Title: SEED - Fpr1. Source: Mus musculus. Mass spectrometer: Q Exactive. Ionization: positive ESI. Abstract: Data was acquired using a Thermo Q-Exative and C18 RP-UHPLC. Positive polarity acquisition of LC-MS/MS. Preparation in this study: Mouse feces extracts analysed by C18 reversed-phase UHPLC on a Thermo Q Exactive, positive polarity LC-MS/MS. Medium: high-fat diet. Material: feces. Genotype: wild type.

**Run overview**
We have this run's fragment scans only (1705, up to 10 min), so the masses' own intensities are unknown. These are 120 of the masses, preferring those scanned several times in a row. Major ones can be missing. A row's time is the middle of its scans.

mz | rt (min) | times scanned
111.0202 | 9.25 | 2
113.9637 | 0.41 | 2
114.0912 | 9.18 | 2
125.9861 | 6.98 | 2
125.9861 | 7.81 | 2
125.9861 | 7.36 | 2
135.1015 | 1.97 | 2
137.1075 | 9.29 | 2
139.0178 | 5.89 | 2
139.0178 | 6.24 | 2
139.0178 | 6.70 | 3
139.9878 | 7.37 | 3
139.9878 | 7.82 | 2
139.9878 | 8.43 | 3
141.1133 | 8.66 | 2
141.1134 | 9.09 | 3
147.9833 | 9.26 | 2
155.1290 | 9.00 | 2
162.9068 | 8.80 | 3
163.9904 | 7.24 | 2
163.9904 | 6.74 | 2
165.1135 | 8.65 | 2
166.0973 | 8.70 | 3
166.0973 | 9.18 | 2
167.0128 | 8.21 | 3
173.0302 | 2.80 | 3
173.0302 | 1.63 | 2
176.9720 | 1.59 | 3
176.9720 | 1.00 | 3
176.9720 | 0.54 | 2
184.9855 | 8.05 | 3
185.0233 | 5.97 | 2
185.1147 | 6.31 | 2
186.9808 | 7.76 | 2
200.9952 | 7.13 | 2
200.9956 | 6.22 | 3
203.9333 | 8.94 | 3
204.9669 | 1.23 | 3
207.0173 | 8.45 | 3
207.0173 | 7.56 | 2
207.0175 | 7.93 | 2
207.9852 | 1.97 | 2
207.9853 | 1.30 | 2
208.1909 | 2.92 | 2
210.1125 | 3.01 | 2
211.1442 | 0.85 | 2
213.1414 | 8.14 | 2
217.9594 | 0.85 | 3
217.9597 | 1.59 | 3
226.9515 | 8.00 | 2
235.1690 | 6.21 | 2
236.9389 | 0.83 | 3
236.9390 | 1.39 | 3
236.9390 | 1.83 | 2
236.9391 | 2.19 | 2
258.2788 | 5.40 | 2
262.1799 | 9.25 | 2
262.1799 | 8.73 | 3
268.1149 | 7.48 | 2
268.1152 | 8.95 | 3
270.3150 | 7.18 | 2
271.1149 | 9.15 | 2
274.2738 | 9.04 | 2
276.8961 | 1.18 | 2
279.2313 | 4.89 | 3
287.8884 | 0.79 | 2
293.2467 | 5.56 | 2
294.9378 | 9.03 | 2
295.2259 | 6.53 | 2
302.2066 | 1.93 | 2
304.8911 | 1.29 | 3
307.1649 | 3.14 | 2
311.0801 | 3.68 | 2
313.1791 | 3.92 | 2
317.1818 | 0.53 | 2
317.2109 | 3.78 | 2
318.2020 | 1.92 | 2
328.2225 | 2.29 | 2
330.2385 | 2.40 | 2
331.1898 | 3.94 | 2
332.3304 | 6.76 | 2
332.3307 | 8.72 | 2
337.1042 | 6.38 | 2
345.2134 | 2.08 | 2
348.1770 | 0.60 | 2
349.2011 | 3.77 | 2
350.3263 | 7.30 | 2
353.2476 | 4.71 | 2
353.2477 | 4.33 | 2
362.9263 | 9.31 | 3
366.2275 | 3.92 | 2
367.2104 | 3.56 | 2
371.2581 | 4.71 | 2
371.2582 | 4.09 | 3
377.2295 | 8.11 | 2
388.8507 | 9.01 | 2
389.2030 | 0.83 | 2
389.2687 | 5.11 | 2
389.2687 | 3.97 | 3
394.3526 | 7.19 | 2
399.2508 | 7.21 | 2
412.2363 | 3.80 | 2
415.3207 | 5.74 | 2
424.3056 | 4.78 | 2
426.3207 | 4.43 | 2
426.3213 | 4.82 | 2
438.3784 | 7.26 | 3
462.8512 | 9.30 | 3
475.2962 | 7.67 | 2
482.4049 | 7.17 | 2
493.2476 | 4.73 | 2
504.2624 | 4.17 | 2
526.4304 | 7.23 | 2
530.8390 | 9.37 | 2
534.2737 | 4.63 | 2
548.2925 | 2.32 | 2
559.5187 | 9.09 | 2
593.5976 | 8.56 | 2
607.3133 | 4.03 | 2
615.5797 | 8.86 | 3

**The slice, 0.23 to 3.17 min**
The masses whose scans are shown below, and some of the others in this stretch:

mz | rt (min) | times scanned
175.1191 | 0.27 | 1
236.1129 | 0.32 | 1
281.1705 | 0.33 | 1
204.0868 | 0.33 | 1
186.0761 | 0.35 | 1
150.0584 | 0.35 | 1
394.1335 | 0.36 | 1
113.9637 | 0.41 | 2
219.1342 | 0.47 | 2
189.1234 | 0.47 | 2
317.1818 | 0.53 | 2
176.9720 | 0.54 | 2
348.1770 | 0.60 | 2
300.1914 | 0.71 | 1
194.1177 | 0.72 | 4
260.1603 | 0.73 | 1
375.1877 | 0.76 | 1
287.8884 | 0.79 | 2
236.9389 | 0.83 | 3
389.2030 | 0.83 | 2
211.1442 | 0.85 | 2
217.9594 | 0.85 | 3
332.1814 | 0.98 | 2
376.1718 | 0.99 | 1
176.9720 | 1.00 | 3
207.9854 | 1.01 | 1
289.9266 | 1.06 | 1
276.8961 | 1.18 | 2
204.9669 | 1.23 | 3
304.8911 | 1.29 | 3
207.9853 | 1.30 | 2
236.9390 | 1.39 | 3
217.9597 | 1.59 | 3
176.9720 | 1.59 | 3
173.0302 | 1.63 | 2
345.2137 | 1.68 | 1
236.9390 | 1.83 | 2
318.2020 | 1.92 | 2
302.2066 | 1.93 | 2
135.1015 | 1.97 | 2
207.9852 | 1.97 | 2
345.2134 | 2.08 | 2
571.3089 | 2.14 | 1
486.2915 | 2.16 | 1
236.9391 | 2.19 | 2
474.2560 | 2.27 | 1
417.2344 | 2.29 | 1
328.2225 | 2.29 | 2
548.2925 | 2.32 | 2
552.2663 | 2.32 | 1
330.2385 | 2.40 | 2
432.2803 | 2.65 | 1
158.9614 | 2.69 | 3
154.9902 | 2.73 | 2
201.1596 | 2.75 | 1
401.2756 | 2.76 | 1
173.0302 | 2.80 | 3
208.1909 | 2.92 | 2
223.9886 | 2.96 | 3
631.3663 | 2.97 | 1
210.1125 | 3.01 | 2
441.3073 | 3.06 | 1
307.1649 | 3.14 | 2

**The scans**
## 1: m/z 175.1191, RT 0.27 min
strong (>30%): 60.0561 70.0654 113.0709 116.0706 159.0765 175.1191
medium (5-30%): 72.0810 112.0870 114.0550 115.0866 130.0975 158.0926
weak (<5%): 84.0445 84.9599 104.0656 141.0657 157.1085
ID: Arginine, NC(N)=NCCCC(N)C(=O)O; C6H14N4O2, [M+H]+. No standard was run. Estimated probability 0.93. Likely class: Carboxylic acids and derivatives.
Possible structures for C6H14N4O2 [M+H]+ (probability):
Arginine, NC(N)=NCCCC(N)C(=O)O, p=93%
not listed, p=7%
Fragment ions:
70.0654 C4H8N+
72.0810 C4H10N+
112.0870 C5H10N3+ (loss of CH5NO2)
113.0709 C5H9N2O+ (loss of CH6N2O)
114.0550 C5H8NO2+ (loss of CH7N3)
115.0866 C5H11N2O+ (loss of CH4N2O)
116.0706 C5H10NO2+ (*CCCC(N)C(=O)O)
130.0975 C5H12N3O+ (loss of CH3NO)
158.0926 C6H12N3O2+ (loss of NH3)
175.1191 C6H15N4O2+ (precursor)

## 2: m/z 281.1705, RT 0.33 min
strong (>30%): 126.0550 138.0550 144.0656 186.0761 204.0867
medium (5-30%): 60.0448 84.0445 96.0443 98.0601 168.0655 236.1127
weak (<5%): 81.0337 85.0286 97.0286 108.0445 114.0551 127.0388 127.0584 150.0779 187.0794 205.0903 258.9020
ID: C11H25N2O6+; most likely C11H21NO6 as [M+NH4]+. No structure assigned. Estimated probability 0.92. Likely class: Organooxygen compounds.
Possible structures for C11H21NO6 [M+NH4]+ (probability):
CC(=O)NC1C(OC(C)C)OC(CO)C(O)C1O, p=41%
CCCOC1OC(CO)C(O)C(O)C1NC(C)=O, p=26%
not listed, p=33%
Fragment ions:
60.0448 C2H6NO+
84.0445 C4H6NO+
96.0443 C5H6NO+
97.0286 C5H5O2+
98.0601 C5H8NO+
114.0551 C5H8NO2+
126.0550 C6H8NO2+
138.0550 C7H8NO2+
144.0656 C6H10NO3+
168.0655 C8H10NO3+
186.0761 C8H12NO4+
204.0867 C8H14NO5+
236.1127 C9H18NO6+ (loss of C2H7N)

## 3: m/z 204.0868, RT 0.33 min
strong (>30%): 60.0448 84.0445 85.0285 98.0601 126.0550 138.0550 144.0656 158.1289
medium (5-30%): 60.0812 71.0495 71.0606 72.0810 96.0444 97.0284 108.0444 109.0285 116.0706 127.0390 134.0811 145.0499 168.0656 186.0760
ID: Composition C8H14NO5+; not identified further. Estimated probability 1.00. Likely class: Organooxygen compounds. Possibly formed in the source.
Fragment ions:
60.0448 C2H6NO+
60.0812 C3H10N+
71.0495 C4H7O+
72.0810 C4H10N+
84.0445 C4H6NO+
85.0285 C4H5O2+
96.0444 C5H6NO+
97.0284 C5H5O2+
98.0601 C5H8NO+
108.0444 C6H6NO+
109.0285 C6H5O2+
116.0706 C5H10NO2+ (loss of C3H4O3)
126.0550 C6H8NO2+ (loss of C2H6O3)
127.0390 C6H7O3+ (loss of C2H7NO2)
134.0811 C5H12NO3+ (loss of C3H2O2)
138.0550 C7H8NO2+
144.0656 C6H10NO3+ (loss of C2H4O2)
145.0499 C6H9O4+ (loss of C2H5NO)
168.0656 C8H10NO3+ (loss of 2 H2O)
186.0760 C8H12NO4+ (loss of H2O)

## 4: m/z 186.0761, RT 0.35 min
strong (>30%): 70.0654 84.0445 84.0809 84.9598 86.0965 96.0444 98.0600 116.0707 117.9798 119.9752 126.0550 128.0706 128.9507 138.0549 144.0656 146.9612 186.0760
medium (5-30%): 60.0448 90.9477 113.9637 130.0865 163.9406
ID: Composition C8H12NO4+; not identified further. Possibly formed in the source. Estimated probability 1.00.
Fragment ions:
60.0448 C2H6NO+
70.0654 C4H8N+
84.0445 C4H6NO+
84.0809 C5H10N+
86.0965 C5H12N+ (loss of C3O4)
96.0444 C5H6NO+ (loss of C3H6O3)
98.0600 C5H8NO+ (loss of C3H4O3)
116.0707 C5H10NO2+ (loss of C3H2O2)
126.0550 C6H8NO2+ (loss of C2H4O2)
128.0706 C6H10NO2+ (loss of C2H2O2)
130.0865 C6H12NO2+ (loss of C2O2)
138.0549 C7H8NO2+ (loss of CH4O2)
144.0656 C6H10NO3+ (loss of C2H2O)
186.0760 C8H12NO4+ (precursor)

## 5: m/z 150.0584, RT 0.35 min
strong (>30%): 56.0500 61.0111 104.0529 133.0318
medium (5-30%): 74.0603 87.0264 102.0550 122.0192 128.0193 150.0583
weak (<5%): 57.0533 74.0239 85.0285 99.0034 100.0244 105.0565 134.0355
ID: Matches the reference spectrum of Methionine. Formula C5H11NO2S, ion [M+H]+, structure CSCCC(N)C(=O)O. Class: Carboxylic acids and derivatives.
Fragment ions:
56.0500 C3H6N+ (loss of C2H6O2S)
61.0111 C2H5S+ (loss of C3H7NO2)
74.0239 C2H4NO2+ (loss of C3H8S)
74.0603 C3H8NO+ (loss of C2H4OS)
85.0285 C4H5O2+
87.0264 C4H7S+ (loss of CH5NO2)
102.0550 C4H8NO2+ (loss of CH4S)
104.0529 C4H10NS+ (loss of CH2O2)
133.0318 C5H9O2S+ (loss of NH3)
150.0583 C5H12NO2S+ (precursor)

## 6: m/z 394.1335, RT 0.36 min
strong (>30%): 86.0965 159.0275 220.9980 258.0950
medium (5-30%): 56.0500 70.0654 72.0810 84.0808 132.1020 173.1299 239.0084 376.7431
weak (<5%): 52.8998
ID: By mass alone: 132.1020 C6H14NO2+, 86.0965 C5H12N+, 84.0808 C5H10N+, 72.0810 C4H10N+, 70.0654 C4H8N+, 56.0500 C3H6N+. Formula: undetermined. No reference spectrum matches.

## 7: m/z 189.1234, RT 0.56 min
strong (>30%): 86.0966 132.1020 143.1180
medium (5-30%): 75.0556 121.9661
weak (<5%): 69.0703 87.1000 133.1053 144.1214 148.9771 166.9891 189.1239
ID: C8H17N2O3+; most likely C8H16N2O3 as [M+H]+. No structure assigned. Estimated probability 0.97. Likely class: Carboxylic acids and derivatives.
Possible structures for C8H16N2O3 [M+H]+ (probability):
Gly-Ile, CCC(C)C(NC(=O)CN)C(=O)O, p=8%
Gly-Leu, CC(C)CC(NC(=O)CN)C(=O)O, p=8%
not listed, p=84%
Fragment ions:
75.0556 C2H7N2O+
86.0966 C5H12N+
132.1020 C6H14NO2+ (loss of C2H3NO)
143.1180 C7H15N2O+ (loss of CH2O2)
189.1239 C8H17N2O3+ (precursor)

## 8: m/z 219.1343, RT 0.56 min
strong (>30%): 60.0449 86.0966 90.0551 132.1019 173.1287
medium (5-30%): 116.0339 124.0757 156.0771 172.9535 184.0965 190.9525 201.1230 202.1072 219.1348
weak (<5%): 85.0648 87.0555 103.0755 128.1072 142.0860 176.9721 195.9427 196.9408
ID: Formula C9H18N2O4, ion [M+H]+. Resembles Serylleucine (O=C(O)C(CC(C)C)NC(=O)C(N)CO) but not peak for peak; possibly an isomer. Belongs to Organic acids and derivatives / Carboxylic acids and derivatives.
Fragment ions:
60.0449 C2H6NO+
86.0966 C5H12N+
87.0555 C3H7N2O+
90.0551 C3H8NO2+
128.1072 C7H14NO+ (loss of C2H5NO3)
132.1019 C6H14NO2+ (loss of C3H5NO2)
173.1287 C8H17N2O2+ (loss of CH2O2)
184.0965 C9H14NO3+ (loss of H2O + NH3)
201.1230 C9H17N2O3+ (loss of H2O)
202.1072 C9H16NO4+ (loss of NH3)
219.1348 C9H19N2O4+ (precursor)

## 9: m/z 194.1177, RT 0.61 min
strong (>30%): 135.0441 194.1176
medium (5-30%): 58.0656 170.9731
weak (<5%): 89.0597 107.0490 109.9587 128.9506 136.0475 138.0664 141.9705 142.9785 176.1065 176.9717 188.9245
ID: Composition C11H16NO2+; not identified further. Estimated probability 0.99.
Possible structures (probability):
4-[2-(methylamino)propyl]benzoic acid, CNC(C)Cc1ccc(C(=O)O)cc1 as [M+H]+, p=6%
3,4-Methylenedioxy-N-methylamphetamine (MDMA), CNC(C)Cc1ccc2c(c1)OCO2 as [M+H]+, p=6%
(4-carboxyphenyl)methyl-trimethylazanium, C[N+](C)(C)Cc1ccc(C(=O)O)cc1 as [M]+, p=5%
not listed, p=83%
Fragment ions:
58.0656 C3H8N+
107.0490 C7H7O+ (loss of C4H9NO)
135.0441 C8H7O2+ (loss of C3H9N)
176.1065 C11H14NO+ (loss of H2O)
194.1176 C11H16NO2+ (precursor)

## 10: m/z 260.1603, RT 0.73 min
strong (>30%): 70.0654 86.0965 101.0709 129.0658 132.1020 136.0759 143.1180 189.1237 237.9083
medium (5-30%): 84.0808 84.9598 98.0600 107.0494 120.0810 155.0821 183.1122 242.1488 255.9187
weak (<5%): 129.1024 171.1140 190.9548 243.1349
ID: C11H22N3O4+; most likely C11H21N3O4 as [M+H]+. No structure assigned. Estimated probability 0.95.
Possible structures for C11H21N3O4 [M+H]+ (probability):
Ala-Gly-Ile, CCC(C)C(NC(=O)CNC(=O)C(C)N)C(=O)O, p=11%
Ala-Gly-Leu, CC(C)CC(NC(=O)CNC(=O)C(C)N)C(=O)O, p=3%
not listed, p=86%
Fragment ions:
70.0654 C4H8N+
84.0808 C5H10N+
86.0965 C5H12N+
98.0600 C5H8NO+
101.0709 C4H9N2O+
107.0494 C7H7O+
120.0810 C8H10N+
129.0658 C5H9N2O2+
129.1024 C6H13N2O+
132.1020 C6H14NO2+
136.0759 C8H10NO+
143.1180 C7H15N2O+
155.0821 C7H11N2O2+
183.1122 C9H15N2O2+ (loss of C2H7NO2)
189.1237 C8H17N2O3+ (loss of C3H5NO)
243.1349 C11H19N2O4+ (loss of NH3)

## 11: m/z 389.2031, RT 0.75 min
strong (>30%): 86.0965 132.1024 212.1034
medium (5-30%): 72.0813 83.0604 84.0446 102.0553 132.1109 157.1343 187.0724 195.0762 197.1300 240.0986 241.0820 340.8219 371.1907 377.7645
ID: C16H29N4O7+; most likely C16H28N4O7 as [M+H]+. No structure assigned. Estimated probability 0.96.
Fragment ions:
72.0813 C4H10N+
83.0604 C4H7N2+
84.0446 C4H6NO+
86.0965 C5H12N+
102.0553 C4H8NO2+
132.1024 C6H14NO2+
157.1343 C8H17N2O+
195.0762 C9H11N2O3+
212.1034 C9H14N3O3+
240.0986 C10H14N3O4+
241.0820 C10H13N2O5+

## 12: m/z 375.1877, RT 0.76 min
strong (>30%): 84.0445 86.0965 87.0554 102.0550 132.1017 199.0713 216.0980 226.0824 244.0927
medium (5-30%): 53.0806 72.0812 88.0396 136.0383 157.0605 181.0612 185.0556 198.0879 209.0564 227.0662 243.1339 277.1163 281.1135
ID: C15H27N4O7+; most likely C15H26N4O7 as [M+H]+. No structure assigned. Estimated probability 0.97.
Possible structures for C15H26N4O7 [M+H]+ (probability):
Asn-Glu-Ile, CCC(C)C(NC(=O)C(CCC(=O)O)NC(=O)C(N)CC(N)=O)C(=O)O, p=7%
Asn-Glu-Leu, CC(C)CC(NC(=O)C(CCC(=O)O)NC(=O)C(N)CC(N)=O)C(=O)O, p=6%
not listed, p=87%
Fragment ions:
72.0812 C4H10N+
84.0445 C4H6NO+
86.0965 C5H12N+
87.0554 C3H7N2O+
88.0396 C3H6NO2+
102.0550 C4H8NO2+
132.1017 C6H14NO2+
157.0605 C6H9N2O3+
181.0612 C8H9N2O3+
185.0556 C7H9N2O4+
198.0879 C8H12N3O3+
199.0713 C8H11N2O4+
216.0980 C8H14N3O4+
226.0824 C9H12N3O4+
227.0662 C9H11N2O5+
243.1339 C11H19N2O4+
244.0927 C9H14N3O5+
281.1135 C13H17N2O5+

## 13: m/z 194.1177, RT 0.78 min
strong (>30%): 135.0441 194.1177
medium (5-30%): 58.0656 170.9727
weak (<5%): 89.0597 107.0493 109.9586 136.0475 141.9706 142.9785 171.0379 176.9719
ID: Composition C11H16NO2+; not identified further. Estimated probability 0.99.
Possible structures (probability):
4-[2-(methylamino)propyl]benzoic acid, CNC(C)Cc1ccc(C(=O)O)cc1 as [M+H]+, p=6%
3,4-Methylenedioxy-N-methylamphetamine (MDMA), CNC(C)Cc1ccc2c(c1)OCO2 as [M+H]+, p=6%
(4-carboxyphenyl)methyl-trimethylazanium, C[N+](C)(C)Cc1ccc(C(=O)O)cc1 as [M]+, p=5%
not listed, p=83%
Fragment ions:
58.0656 C3H8N+
135.0441 C8H7O2+ (loss of C3H9N)
194.1177 C11H16NO2+ (precursor)

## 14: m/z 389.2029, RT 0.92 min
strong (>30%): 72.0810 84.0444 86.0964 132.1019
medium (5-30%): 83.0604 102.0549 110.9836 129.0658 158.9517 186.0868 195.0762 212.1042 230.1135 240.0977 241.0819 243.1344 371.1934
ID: C16H29N4O7+; most likely C16H28N4O7 as [M+H]+. No structure assigned. Estimated probability 0.99.
Fragment ions:
72.0810 C4H10N+
83.0604 C4H7N2+
84.0444 C4H6NO+
86.0964 C5H12N+
102.0549 C4H8NO2+
129.0658 C5H9N2O2+
132.1019 C6H14NO2+
186.0868 C7H12N3O3+
195.0762 C9H11N2O3+
212.1042 C11H16O4+•
230.1135 C9H16N3O4+
240.0977 C10H14N3O4+
241.0819 C10H13N2O5+
243.1344 C11H19N2O4+
371.1934 C16H27N4O6+ (loss of H2O)

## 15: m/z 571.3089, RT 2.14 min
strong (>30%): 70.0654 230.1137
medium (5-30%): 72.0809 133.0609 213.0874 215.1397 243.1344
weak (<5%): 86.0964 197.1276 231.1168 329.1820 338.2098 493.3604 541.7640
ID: By mass alone: 72.0809 C4H10N+, 70.0654 C4H8N+. Formula: undetermined. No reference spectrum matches.

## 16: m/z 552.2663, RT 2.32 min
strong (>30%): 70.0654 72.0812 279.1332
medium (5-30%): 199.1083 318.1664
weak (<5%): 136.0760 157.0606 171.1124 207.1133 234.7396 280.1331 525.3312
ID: By mass alone: 72.0812 C4H10N+, 70.0654 C4H8N+. Formula: undetermined. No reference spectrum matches.

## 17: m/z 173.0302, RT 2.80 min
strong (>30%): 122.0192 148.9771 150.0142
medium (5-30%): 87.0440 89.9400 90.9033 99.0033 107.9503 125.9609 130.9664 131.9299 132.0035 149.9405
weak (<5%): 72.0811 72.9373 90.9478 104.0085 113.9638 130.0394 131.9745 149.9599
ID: Reads as inorganic or metal-containing ion. A better scan would help confirm this. Estimated probability 0.78.

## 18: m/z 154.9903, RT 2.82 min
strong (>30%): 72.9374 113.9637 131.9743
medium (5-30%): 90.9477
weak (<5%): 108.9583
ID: Reads as inorganic or metal-containing ion. Estimated probability 0.80.

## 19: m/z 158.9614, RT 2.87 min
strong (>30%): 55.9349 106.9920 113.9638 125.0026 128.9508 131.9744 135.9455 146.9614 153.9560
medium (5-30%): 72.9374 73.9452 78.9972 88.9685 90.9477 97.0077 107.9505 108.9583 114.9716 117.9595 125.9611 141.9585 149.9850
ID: Reads as salt cluster ion. Estimated probability 0.80.

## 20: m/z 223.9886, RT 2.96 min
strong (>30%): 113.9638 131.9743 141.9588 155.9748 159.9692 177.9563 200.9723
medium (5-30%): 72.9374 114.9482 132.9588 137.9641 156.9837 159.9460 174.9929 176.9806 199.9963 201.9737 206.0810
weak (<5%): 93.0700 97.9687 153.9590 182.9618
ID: Reads as inorganic or metal-containing ion. Estimated probability 0.80.

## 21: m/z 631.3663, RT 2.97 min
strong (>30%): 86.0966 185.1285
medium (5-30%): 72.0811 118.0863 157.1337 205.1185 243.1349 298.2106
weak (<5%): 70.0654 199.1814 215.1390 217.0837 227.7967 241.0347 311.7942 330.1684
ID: By mass alone: 157.1337 C8H17N2O+, 118.0863 C5H12NO2+, 86.0966 C5H12N+, 72.0811 C4H10N+. Ranked ion formulas (unconfirmed): C28H51N6O10+, score 0.35. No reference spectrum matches.

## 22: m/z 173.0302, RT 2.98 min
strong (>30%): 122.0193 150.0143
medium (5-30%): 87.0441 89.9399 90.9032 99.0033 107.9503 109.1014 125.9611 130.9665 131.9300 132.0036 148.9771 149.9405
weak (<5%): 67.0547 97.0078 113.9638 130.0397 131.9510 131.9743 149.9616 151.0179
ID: Reads as inorganic or metal-containing ion. A better scan would help confirm this. Estimated probability 0.78.

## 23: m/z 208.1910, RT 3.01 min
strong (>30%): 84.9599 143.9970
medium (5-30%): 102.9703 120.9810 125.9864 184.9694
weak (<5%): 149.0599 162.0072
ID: Tentative composition C10H26NO3+. This spectrum alone may not be enough to confirm it. Much of the strong signal is not assigned to this ion.

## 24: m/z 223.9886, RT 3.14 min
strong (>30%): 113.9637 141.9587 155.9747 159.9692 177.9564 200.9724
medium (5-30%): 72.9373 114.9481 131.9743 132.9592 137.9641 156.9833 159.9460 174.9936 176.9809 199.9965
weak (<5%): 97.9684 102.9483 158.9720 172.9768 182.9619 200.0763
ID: Reads as inorganic or metal-containing ion. Estimated probability 0.80.

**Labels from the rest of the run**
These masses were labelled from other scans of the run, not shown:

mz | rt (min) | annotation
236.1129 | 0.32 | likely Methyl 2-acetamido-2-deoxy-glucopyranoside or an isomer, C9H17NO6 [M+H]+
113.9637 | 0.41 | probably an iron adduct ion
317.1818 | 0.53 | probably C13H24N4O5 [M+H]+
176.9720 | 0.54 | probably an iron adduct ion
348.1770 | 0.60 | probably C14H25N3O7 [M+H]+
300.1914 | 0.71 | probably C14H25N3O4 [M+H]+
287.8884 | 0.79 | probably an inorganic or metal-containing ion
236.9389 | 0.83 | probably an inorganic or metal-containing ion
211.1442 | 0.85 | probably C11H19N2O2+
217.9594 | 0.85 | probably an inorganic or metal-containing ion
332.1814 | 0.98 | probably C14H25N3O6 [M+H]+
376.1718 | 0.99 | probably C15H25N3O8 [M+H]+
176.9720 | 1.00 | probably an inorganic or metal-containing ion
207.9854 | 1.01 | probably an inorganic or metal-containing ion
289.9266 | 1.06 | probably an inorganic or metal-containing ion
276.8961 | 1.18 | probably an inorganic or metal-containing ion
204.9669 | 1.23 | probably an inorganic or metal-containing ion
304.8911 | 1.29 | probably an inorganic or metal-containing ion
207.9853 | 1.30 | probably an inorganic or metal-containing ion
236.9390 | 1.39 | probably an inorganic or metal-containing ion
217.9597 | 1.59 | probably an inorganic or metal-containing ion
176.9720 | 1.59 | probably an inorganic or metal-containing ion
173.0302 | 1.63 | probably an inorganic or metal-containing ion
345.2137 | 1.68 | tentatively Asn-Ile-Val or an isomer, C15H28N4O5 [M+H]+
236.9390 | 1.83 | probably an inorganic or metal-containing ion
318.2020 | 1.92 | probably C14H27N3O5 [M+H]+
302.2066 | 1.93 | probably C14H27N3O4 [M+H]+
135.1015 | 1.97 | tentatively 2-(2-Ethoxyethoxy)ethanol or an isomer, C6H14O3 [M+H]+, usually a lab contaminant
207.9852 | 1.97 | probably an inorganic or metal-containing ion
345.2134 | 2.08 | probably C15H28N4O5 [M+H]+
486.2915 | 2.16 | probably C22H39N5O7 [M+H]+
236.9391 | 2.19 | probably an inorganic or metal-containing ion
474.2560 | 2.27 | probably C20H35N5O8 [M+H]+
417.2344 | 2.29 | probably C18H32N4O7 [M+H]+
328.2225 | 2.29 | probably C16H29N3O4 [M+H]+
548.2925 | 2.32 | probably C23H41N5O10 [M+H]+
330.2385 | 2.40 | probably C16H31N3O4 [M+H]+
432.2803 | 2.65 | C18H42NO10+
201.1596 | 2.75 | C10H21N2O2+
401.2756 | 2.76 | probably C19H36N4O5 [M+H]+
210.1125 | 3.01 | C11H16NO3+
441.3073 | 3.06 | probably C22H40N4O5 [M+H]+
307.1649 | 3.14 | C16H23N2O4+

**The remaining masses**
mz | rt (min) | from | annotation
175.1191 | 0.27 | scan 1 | Arginine, C6H14N4O2 [M+H]+
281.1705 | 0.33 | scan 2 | probably C11H21NO6 [M+NH4]+
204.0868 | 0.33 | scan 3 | C8H14NO5+
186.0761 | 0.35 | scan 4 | C8H12NO4+
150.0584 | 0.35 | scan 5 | putatively Methionine, C5H11NO2S [M+H]+
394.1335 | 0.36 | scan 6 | unassigned
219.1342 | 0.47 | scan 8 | tentatively Serylleucine or an isomer, C9H18N2O4 [M+H]+
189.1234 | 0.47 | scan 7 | probably C8H16N2O3 [M+H]+
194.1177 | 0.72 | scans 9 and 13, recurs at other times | C11H16NO2+ (perhaps background, or a peak's tail)
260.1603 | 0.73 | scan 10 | probably C11H21N3O4 [M+H]+
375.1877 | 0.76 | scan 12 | probably C15H26N4O7 [M+H]+
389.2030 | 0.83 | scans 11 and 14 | probably C16H28N4O7 [M+H]+
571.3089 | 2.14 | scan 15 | unassigned
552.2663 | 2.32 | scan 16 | unassigned
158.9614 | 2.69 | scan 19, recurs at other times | probably a salt cluster ion (perhaps background, or a peak's tail)
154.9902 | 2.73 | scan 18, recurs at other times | probably an inorganic or metal-containing ion (perhaps background, or a peak's tail)
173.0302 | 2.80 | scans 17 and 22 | probably an inorganic or metal-containing ion
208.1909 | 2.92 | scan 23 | tentatively C10H26NO3+ (the spectrum may be mixed)
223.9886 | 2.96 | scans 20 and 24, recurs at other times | probably an inorganic or metal-containing ion (perhaps background, or a peak's tail)
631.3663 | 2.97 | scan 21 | unassigned